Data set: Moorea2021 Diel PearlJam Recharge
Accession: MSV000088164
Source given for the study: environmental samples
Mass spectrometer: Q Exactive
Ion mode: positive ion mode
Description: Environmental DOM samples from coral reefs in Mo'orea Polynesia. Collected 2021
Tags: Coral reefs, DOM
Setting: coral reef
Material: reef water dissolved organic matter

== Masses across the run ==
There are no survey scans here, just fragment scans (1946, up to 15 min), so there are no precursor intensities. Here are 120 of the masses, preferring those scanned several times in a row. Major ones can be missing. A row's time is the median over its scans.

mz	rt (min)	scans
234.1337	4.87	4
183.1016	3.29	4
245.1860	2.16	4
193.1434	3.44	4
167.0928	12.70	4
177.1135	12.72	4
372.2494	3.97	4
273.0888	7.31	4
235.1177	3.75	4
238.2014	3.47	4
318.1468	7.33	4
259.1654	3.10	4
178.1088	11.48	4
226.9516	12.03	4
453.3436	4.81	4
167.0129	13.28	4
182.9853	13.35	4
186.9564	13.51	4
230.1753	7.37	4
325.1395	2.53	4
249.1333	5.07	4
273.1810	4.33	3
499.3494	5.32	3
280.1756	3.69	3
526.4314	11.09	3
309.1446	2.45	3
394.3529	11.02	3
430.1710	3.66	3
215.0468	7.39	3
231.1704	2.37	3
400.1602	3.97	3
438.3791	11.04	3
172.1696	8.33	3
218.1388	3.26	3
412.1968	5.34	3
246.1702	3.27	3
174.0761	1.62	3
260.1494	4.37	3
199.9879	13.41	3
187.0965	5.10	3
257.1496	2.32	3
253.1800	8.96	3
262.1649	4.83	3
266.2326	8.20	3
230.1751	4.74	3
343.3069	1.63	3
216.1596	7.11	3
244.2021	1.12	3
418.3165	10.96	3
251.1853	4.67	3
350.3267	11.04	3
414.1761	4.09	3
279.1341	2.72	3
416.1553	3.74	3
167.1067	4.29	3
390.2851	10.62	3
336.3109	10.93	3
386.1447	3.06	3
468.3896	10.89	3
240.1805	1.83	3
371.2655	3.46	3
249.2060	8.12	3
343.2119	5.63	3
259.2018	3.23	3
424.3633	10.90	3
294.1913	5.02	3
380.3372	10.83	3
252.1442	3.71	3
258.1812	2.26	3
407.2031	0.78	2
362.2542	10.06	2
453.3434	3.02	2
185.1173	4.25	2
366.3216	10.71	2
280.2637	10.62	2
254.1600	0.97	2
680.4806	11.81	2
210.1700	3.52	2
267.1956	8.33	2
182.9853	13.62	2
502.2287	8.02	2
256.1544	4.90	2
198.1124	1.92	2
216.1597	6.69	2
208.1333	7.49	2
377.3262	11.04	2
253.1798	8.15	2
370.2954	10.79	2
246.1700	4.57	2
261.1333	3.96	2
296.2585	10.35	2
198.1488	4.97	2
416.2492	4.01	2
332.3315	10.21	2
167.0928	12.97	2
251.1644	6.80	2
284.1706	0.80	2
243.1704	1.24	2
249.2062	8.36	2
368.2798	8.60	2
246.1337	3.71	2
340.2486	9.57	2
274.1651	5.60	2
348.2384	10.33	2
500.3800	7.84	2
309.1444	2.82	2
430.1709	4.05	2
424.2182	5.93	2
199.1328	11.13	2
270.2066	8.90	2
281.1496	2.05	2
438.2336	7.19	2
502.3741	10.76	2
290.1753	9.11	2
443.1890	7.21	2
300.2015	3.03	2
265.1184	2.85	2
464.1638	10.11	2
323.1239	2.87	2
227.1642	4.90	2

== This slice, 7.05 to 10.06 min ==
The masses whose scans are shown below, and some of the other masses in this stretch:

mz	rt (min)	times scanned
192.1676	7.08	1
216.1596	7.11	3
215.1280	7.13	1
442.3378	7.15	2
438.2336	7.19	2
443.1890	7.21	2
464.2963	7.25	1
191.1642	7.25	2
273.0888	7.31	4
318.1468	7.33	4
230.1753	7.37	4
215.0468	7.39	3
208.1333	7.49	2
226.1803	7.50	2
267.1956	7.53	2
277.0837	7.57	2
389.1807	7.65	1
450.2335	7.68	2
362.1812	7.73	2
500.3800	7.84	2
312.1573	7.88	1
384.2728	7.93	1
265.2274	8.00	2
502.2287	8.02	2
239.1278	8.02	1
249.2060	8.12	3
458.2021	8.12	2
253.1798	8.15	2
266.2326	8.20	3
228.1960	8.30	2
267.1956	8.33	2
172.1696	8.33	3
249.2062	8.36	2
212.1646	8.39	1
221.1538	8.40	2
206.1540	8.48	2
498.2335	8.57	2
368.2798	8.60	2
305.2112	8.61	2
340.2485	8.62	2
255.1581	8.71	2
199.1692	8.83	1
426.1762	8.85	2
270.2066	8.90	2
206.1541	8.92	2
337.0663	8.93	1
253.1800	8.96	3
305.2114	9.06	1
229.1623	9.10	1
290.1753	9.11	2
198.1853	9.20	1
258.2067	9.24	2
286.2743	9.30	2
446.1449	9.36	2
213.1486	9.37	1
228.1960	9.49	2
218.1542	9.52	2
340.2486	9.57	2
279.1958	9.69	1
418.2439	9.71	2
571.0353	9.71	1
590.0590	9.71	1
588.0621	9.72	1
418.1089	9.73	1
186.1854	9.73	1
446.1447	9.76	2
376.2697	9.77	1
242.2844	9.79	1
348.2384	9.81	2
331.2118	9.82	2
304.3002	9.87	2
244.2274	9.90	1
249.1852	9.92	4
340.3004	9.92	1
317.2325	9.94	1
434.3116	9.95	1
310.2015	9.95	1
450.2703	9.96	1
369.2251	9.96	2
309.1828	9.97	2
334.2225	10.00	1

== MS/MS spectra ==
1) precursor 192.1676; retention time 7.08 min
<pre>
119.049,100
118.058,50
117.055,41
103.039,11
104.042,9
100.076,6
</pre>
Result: Tentative composition C10H23O3+. The selected precursor is its M+1 isotope peak.

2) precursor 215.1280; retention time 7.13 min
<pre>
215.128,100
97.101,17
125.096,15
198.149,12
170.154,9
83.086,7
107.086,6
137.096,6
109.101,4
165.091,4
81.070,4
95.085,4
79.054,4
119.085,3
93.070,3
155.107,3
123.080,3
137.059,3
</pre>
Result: Composition C11H19O4+; not identified further. Estimated probability 0.99.
Peak formulas, by exact mass: 79.054 C6H7+; 81.070 C6H9+; 83.086 C6H11+; 93.070 C7H9+; 95.085 C7H11+; 97.101 C7H13+; 107.086 C8H11+; 109.101 C8H13+; 119.085 C9H11+; 123.080 C8H11O+ (C3H8O3 lost); 125.096 C8H13O+ (C3H6O3 lost); 137.059 C8H9O2+; 137.096 C9H13O+ (C2H6O3 lost); 155.107 C9H15O2+ (C2H4O2 lost); 165.091 C10H13O2+; 215.128 precursor

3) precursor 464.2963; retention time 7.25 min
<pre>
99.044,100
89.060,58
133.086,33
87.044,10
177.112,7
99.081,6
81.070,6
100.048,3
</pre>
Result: Formula candidates: C21H42N3O8+, score 0.21. Low-mass fragments fit 133.086 C6H13O3+, 99.081 C6H11O+, 99.044 C5H7O2+, 89.060 C4H9O2+, 87.044 C4H7O2+, 81.070 C6H9+. Commonly read as 133.086 (polyethylene glycol unit), 89.060 (polyethylene glycol unit), though other structures fit.

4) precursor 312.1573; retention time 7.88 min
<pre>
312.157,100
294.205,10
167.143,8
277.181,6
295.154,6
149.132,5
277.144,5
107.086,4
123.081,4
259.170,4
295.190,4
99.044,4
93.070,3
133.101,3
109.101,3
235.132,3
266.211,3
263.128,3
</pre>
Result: Likely formula C17H23NO3 ([M+Na]+, ion C17H23NNaO3+). A better scan would help confirm this. Estimated probability 0.73.
Peak formulas, by exact mass: 93.070 C7H9+; 99.044 C5H7O2+; 107.086 C8H11+; 109.101 C8H13+; 123.081 C8H11O+; 133.101 C10H13+; 149.132 C11H17+; 167.143 C11H19O+; 235.132 C14H19O3+ (C3H4NNa lost); 259.170 C17H23O2+ (NNaO lost); 295.154 C17H22NNaO2+•; 312.157 precursor

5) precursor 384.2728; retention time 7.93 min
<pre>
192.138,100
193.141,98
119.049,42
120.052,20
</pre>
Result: Tentative composition C24H35N2O2+. The selected precursor is its M+1 isotope peak. Estimated probability 0.74.

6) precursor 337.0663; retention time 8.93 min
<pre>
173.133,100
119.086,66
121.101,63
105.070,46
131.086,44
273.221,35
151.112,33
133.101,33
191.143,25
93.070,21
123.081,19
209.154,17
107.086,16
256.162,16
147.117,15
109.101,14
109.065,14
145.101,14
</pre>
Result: Low-mass fragments fit 133.101 C10H13+, 131.086 C10H11+, 123.081 C8H11O+, 121.101 C9H13+, 119.086 C9H11+, 109.101 C8H13+, 109.065 C7H9O+, 107.086 C8H11+, 105.070 C8H9+, 93.070 C7H9+.

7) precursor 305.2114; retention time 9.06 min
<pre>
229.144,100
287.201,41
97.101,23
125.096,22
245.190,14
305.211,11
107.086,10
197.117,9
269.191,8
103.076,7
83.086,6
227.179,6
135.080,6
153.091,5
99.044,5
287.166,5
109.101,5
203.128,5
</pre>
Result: Composition C19H29O3+; not identified further. Estimated probability 0.99.
Peak formulas, by exact mass: 83.086 C6H11+; 97.101 C7H13+; 99.044 C5H7O2+; 103.076 C5H11O2+; 107.086 C8H11+; 109.101 C8H13+; 125.096 C8H13O+; 135.080 C9H11O+; 153.091 C9H13O2+; 197.117 C11H17O3+; 227.179 C17H23+ (C2H6O3 lost); 245.190 C17H25O+ (C2H4O2 lost); 269.191 C19H25O+ (2 H2O lost); 287.201 C19H27O2+ (H2O lost); 305.211 precursor

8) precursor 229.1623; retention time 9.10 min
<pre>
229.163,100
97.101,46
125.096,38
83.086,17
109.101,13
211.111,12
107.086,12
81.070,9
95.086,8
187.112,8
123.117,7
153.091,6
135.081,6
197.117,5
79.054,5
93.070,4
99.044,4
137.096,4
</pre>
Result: Tentative composition C13H25OS+. The call may need more than this one scan. Estimated probability 0.79.
Peak formulas, by exact mass: 79.054 C6H7+; 81.070 C6H9+; 83.086 C6H11+; 93.070 C7H9+; 95.086 C7H11+; 97.101 C7H13+; 107.086 C8H11+; 109.101 C8H13+; 123.117 C9H15+; 125.096 C8H13O+; 137.096 C9H13O+; 229.163 precursor

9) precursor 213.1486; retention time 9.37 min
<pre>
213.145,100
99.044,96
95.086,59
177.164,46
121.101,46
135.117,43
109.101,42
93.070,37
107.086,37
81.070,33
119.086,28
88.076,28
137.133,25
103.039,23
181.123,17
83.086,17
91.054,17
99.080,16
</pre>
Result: Neutral losses: CH4O to 181.123. Low-mass fragments fit 137.133 C10H17+, 135.117 C10H15+, 121.101 C9H13+, 109.101 C8H13+, 107.086 C8H11+, 103.039 C4H7O3+, 99.080 C6H11O+, 99.044 C5H7O2+, 95.086 C7H11+, 93.070 C7H9+, 83.086 C6H11+, 81.070 C6H9+.

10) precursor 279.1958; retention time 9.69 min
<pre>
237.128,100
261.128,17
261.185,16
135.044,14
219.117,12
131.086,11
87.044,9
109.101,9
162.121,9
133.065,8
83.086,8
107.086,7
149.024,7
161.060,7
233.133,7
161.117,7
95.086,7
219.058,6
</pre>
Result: Composition C17H27O3+; not identified further. Some main peaks are unassigned, so the spectrum may be mixed.

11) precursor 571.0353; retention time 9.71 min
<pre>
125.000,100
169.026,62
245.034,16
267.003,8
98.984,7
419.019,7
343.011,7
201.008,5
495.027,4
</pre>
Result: Likely formula C16H32Cl4O9P2 ([M+H]+, ion C16H33Cl4O9P2+). Estimated probability 0.78.
Ranked candidates for C16H32Cl4O9P2 [M+H]+: CC(Cl)COP(=O)(OCCOCCOP(=O)(OCC(C)Cl)OCC(C)Cl)OCC(C)Cl 0.22; CC(CCl)OP(=O)(OCCOCCOP(=O)(OC(C)CCl)OC(C)CCl)OC(C)CCl 0.19; O=P(OCCCCl)(OCCCCl)OCCOCCOP(=O)(OCCCCl)OCCCCl 0.04; none of these 0.55

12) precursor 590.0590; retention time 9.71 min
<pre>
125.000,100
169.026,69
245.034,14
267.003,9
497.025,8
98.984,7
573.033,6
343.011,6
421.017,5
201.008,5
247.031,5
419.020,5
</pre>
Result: Tentative composition C16H36Cl4NO9P2+. The selected precursor is its M+2 isotope peak. Estimated probability 0.68.

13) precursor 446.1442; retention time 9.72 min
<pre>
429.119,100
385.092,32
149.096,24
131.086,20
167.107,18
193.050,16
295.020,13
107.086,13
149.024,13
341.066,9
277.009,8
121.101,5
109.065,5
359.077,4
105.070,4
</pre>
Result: Tentative composition C22H24NO9+. Estimated probability 0.55.
Peak formulas, by exact mass: 107.086 C8H11+; 109.065 C7H9O+; 121.101 C9H13+; 131.086 C10H11+; 149.024 C8H5O3+; 149.096 C10H13O+; 167.107 C10H15O2+; 193.050 C10H9O4+; 341.066 C18H13O7+; 359.077 C18H15O8+ (C4H9NO lost); 385.092 C20H17O8+ (C2H7NO lost); 429.119 C22H21O9+ (NH3 lost)
Ranked candidates for C22H20O9 [M+NH4]+: O=C1OCCOCCOC(=O)c2ccc(cc2)C(=O)OCCOC(=O)c2ccc1cc2 0.21; O=C1OCCOCCOC(=O)c2cccc(c2)C(=O)OCCOC(=O)c2cccc1c2 0.08; O=C1OCCOCCOC(=O)c2ccccc2C(=O)OCCOC(=O)c2ccccc21 0.03; none of these 0.68

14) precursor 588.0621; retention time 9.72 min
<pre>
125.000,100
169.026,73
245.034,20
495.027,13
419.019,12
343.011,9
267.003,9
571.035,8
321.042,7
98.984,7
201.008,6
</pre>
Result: Appears at about the same time as scan 11, and the two masses fit one molecule, C16H32Cl4O9P2, as [M+H]+ there and [M+NH4]+ here. So this ion is probably C16H36Cl4NO9P2+.
Peak formulas, by exact mass: 571.035 C16H33Cl4O9P2+ (NH3 lost)
Ranked candidates for C16H32Cl4O9P2 [M+NH4]+: CC(Cl)COP(=O)(OCCOCCOP(=O)(OCC(C)Cl)OCC(C)Cl)OCC(C)Cl 0.18; CC(CCl)OP(=O)(OCCOCCOP(=O)(OC(C)CCl)OC(C)CCl)OC(C)CCl 0.13; none of these 0.69

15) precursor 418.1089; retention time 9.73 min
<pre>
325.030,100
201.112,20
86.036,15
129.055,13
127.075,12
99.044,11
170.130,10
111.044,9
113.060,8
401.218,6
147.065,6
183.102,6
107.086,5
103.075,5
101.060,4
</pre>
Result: Formula candidates: C15H20N3O11+, score 0.15. Low-mass fragments fit 147.065 C6H11O4+, 129.055 C6H9O3+, 127.075 C7H11O2+, 113.060 C6H9O2+, 111.044 C6H7O2+, 107.086 C8H11+, 103.075 C5H11O2+, 99.044 C5H7O2+.

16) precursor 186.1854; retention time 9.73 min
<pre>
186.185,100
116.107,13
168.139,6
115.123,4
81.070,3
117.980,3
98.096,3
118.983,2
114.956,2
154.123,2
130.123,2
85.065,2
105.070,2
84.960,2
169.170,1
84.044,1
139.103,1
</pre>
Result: Likely formula C11H23NO ([M+H]+, ion C11H24NO+).

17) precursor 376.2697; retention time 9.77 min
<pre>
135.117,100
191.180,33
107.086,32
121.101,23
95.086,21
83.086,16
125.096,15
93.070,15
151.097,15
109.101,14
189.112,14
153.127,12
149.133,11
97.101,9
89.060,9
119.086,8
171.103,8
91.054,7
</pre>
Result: Likely formula C19H34O6 ([M+NH4]+, ion C19H38NO6+). Estimated probability 0.72.
Peak formulas, by exact mass: 83.086 C6H11+; 89.060 C4H9O2+; 91.054 C7H7+; 93.070 C7H9+; 95.086 C7H11+; 97.101 C7H13+; 107.086 C8H11+; 109.101 C8H13+; 119.086 C9H11+; 121.101 C9H13+; 125.096 C8H13O+; 135.117 C10H15+; 149.133 C11H17+; 151.097 C6H15O4+; 153.127 C10H17O+; 171.103 C9H15O3+; 189.112 C9H17O4+; 191.180 C14H23+

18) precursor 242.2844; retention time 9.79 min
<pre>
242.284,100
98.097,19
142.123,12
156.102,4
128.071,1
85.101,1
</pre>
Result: Composition C16H36N+; not identified further.

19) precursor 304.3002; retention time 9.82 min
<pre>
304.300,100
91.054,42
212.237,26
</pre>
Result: [M]+ of C21H38N: Benzododecinium, CCCCCCCCCCCC[N+](C)(C)Cc1ccccc1, or an isomer much like it. Estimated probability 0.97.
Peak formulas, by exact mass: 91.054 C7H7+; 212.237 C14H30N+ (C7H8 lost); 304.300 precursor

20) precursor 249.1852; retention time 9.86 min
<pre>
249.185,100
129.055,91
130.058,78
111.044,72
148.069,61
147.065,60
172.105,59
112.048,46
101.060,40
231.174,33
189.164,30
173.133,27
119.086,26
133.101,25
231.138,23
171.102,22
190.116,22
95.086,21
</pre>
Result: Likely formula C16H24O2 ([M+H]+, ion C16H25O2+).

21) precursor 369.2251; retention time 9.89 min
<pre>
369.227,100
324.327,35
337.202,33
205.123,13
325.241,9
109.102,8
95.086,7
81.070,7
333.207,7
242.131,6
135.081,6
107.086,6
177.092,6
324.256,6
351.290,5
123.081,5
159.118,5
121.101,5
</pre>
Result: Tentative composition C18H34NaO6+. A better scan would help confirm this.

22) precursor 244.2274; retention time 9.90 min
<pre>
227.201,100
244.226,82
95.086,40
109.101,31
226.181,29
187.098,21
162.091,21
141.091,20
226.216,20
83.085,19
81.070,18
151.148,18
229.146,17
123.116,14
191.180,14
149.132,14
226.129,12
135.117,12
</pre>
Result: [M+H]+ of C14H29NO2; a weak lead is N-lauroylethanolamine, CCCCCCCCCCCC(=O)NCCO or something close to it. Estimated probability 0.66.
Peak formulas, by exact mass: 81.070 C6H9+; 83.085 C6H11+; 95.086 C7H11+; 109.101 C8H13+; 123.116 C9H15+; 149.132 C11H17+; 151.148 C11H19+; 191.180 C14H23+ (2 H2O + NH3 lost); 226.216 C14H28NO+ (H2O lost); 227.201 C14H27O2+ (NH3 lost); 244.226 precursor

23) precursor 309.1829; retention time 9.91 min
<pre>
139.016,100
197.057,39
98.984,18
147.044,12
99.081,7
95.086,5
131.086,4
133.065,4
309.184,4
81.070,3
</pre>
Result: Tentative composition C14H30O5P+. Estimated probability 0.59.
Peak formulas, by exact mass: 95.086 C7H11+; 98.984 H4O4P+; 99.081 C6H11O+; 131.086 C10H11+; 133.065 C9H9O+; 139.016 C3H8O4P+; 197.057 C6H14O5P+; 309.184 precursor

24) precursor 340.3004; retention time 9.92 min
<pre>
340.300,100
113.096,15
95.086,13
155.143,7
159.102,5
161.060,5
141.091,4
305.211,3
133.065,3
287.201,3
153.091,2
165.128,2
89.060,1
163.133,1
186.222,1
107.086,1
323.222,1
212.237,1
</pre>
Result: Low-mass fragments fit 113.096 C7H13O+, 107.086 C8H11+, 95.086 C7H11+, 89.060 C4H9O2+.

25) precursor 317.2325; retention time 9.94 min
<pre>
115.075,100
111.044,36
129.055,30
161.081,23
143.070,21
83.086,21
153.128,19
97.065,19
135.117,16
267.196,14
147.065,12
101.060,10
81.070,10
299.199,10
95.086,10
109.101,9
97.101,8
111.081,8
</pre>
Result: [M+H]+ of C17H32O5; a weak lead is 7-(10-hydroxydecoxy)-7-oxoheptanoic acid, O=C(O)CCCCCC(=O)OCCCCCCCCCCO or something close to it. Estimated probability 0.52.
Peak formulas, by exact mass: 81.070 C6H9+; 83.086 C6H11+; 95.086 C7H11+; 97.065 C6H9O+; 97.101 C7H13+; 101.060 C5H9O2+; 109.101 C8H13+; 111.044 C6H7O2+; 111.081 C7H11O+; 115.075 C6H11O2+; 129.055 C6H9O3+; 135.117 C10H15+; 143.070 C7H11O3+; 147.065 C6H11O4+; 153.128 C10H17O+; 161.081 C7H13O4+; 267.196 C16H27O3+
Ranked candidates for C17H32O5 [M+H]+: 7-(10-hydroxydecoxy)-7-oxoheptanoic acid, O=C(O)CCCCCC(=O)OCCCCCCCCCCO 0.21; none of these 0.79

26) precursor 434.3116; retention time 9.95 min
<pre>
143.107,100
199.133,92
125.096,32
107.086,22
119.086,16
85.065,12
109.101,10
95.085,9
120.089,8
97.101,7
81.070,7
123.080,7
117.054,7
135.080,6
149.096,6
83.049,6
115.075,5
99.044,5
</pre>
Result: Likely formula C22H40O7 ([M+NH4]+, ion C22H44NO7+). Estimated probability 0.89.
Peak formulas, by exact mass: 81.070 C6H9+; 83.049 C5H7O+; 85.065 C5H9O+; 95.085 C7H11+; 97.101 C7H13+; 99.044 C5H7O2+; 107.086 C8H11+; 109.101 C8H13+; 115.075 C6H11O2+; 117.054 C5H9O3+; 119.086 C9H11+; 123.080 C8H11O+; 125.096 C8H13O+; 135.080 C9H11O+; 143.107 C8H15O2+; 149.096 C10H13O+; 199.133 C11H19O3+

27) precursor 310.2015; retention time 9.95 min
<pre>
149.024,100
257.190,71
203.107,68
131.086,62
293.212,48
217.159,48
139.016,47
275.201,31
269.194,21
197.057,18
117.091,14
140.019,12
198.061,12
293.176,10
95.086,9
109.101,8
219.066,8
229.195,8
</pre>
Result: Likely formula C17H24O4 ([M+NH4]+, ion C17H28NO4+).

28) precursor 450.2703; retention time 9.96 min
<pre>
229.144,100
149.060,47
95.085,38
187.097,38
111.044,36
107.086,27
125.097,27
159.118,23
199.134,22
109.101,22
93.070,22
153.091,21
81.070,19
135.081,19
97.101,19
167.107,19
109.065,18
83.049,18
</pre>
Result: Tentative composition C21H40NO9+. This ion alone may not settle the call. Estimated probability 0.76.
Peak formulas, by exact mass: 81.070 C6H9+; 83.049 C5H7O+; 93.070 C7H9+; 95.085 C7H11+; 97.101 C7H13+; 107.086 C8H11+; 109.065 C7H9O+; 109.101 C8H13+; 111.044 C6H7O2+; 125.097 C8H13O+; 135.081 C9H11O+; 149.060 C9H9O2+; 153.091 C9H13O2+; 159.118 C12H15+; 167.107 C10H15O2+; 187.097 C9H15O4+; 199.134 C11H19O3+; 229.144 C12H21O4+

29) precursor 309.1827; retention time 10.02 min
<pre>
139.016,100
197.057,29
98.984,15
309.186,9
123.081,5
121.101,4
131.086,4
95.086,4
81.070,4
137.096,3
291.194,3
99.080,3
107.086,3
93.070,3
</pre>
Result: Formula candidates: C14H30O5P+, score 0.64. The first would be C14H29O5P as [M+H]+. Under C14H30O5P+: assigned product ions: 197.057 C6H14O5P+, 139.016 C3H8O4P+, 123.081 C8H11O+, 121.101 C9H13+, 98.984 H4O4P+.

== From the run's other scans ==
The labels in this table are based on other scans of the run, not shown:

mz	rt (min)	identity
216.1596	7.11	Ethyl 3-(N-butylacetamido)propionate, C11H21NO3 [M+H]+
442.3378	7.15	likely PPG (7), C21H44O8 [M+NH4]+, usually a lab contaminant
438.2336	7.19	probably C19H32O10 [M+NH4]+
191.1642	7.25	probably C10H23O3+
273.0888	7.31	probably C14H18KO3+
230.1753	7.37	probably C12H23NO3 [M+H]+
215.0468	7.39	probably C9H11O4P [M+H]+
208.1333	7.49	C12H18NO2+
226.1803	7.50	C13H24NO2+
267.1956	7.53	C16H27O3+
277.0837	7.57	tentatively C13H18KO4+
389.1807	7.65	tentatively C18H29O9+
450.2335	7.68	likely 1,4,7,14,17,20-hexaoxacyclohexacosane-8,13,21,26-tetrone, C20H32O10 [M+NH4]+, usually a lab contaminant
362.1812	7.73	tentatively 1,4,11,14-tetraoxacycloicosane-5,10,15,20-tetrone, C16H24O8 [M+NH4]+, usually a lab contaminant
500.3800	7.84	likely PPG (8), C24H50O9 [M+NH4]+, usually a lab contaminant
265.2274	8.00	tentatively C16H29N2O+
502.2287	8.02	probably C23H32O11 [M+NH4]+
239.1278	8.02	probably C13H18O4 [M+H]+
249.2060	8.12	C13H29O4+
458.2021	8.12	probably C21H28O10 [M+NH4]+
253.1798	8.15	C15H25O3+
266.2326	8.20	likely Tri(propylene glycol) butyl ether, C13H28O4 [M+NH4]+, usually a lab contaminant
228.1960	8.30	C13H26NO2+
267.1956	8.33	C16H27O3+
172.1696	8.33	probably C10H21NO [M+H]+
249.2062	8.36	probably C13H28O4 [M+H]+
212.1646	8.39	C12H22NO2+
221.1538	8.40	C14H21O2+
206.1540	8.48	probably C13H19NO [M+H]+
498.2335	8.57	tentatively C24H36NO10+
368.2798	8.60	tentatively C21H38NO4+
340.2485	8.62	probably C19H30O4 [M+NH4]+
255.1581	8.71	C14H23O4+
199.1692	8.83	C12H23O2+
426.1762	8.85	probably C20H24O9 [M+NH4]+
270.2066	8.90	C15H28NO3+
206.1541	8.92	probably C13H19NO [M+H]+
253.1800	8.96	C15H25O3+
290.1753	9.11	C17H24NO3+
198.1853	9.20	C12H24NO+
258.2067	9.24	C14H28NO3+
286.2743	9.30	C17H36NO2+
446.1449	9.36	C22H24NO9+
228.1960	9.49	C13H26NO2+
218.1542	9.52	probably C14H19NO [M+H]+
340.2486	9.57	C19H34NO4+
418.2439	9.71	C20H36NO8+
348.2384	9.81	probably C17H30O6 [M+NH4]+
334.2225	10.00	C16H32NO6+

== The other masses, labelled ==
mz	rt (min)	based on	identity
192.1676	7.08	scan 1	perhaps an isotope peak of C10H23O3+
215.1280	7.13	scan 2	C11H19O4+
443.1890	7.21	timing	probably [M+Na]+ of the molecule that gives 438.2336 (C19H32O10)
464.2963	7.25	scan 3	unassigned
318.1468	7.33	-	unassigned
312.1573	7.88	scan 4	probably C17H23NO3 [M+Na]+
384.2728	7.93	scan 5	perhaps an isotope peak of C24H35N2O2+
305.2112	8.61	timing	probably [M+H-H2O]+ of the molecule that gives 340.2485 (C19H30O4)
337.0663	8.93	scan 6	unassigned
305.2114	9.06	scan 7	C19H29O3+
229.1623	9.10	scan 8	tentatively C13H25OS+
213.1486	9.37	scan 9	unassigned
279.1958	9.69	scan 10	probably C17H27O3+ (the spectrum may be mixed)
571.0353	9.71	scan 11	probably C16H32Cl4O9P2 [M+H]+
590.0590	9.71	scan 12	perhaps an isotope peak of C16H36Cl4NO9P2+
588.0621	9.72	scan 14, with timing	probably [M+NH4]+ of the molecule that gives 571.0353 (C16H32Cl4O9P2)
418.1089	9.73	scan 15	unassigned
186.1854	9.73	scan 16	probably C11H23NO [M+H]+
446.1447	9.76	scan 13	tentatively C22H24NO9+
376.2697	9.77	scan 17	probably C19H34O6 [M+NH4]+
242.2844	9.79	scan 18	probably C16H36N+
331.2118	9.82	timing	probably [M+H]+ of the molecule that gives 348.2384 (C17H30O6)
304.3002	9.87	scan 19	Benzododecinium or an isomer, C21H38N [M]+, usually a lab contaminant
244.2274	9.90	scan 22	tentatively N-lauroylethanolamine or an isomer, C14H29NO2 [M+H]+
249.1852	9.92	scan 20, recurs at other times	probably C16H24O2 [M+H]+ (perhaps background, or a peak's tail)
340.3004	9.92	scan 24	unassigned
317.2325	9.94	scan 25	tentatively 7-(10-hydroxydecoxy)-7-oxoheptanoic acid or an isomer, C17H32O5 [M+H]+
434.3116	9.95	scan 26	probably C22H40O7 [M+NH4]+
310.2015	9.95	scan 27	probably C17H24O4 [M+NH4]+
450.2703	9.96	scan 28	tentatively C21H40NO9+
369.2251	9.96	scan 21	tentatively C18H34NaO6+
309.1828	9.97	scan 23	tentatively C14H30O5P+

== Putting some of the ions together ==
- At 7.19 min, 2 masses probably come from one molecule, C19H32O10: 438.2336 [M+NH4]+ and 443.1890 [M+Na]+.
- At 8.62 min, 2 masses probably come from one molecule, C19H30O4: 340.2485 [M+NH4]+ and 305.2112 [M+H-H2O]+.
- At 9.71 min, 2 masses probably come from one molecule, C16H32Cl4O9P2: 571.0353 [M+H]+ and 588.0621 [M+NH4]+.
- At 9.81 min, 2 masses probably come from one molecule, C17H30O6: 348.2384 [M+NH4]+ and 331.2118 [M+H]+.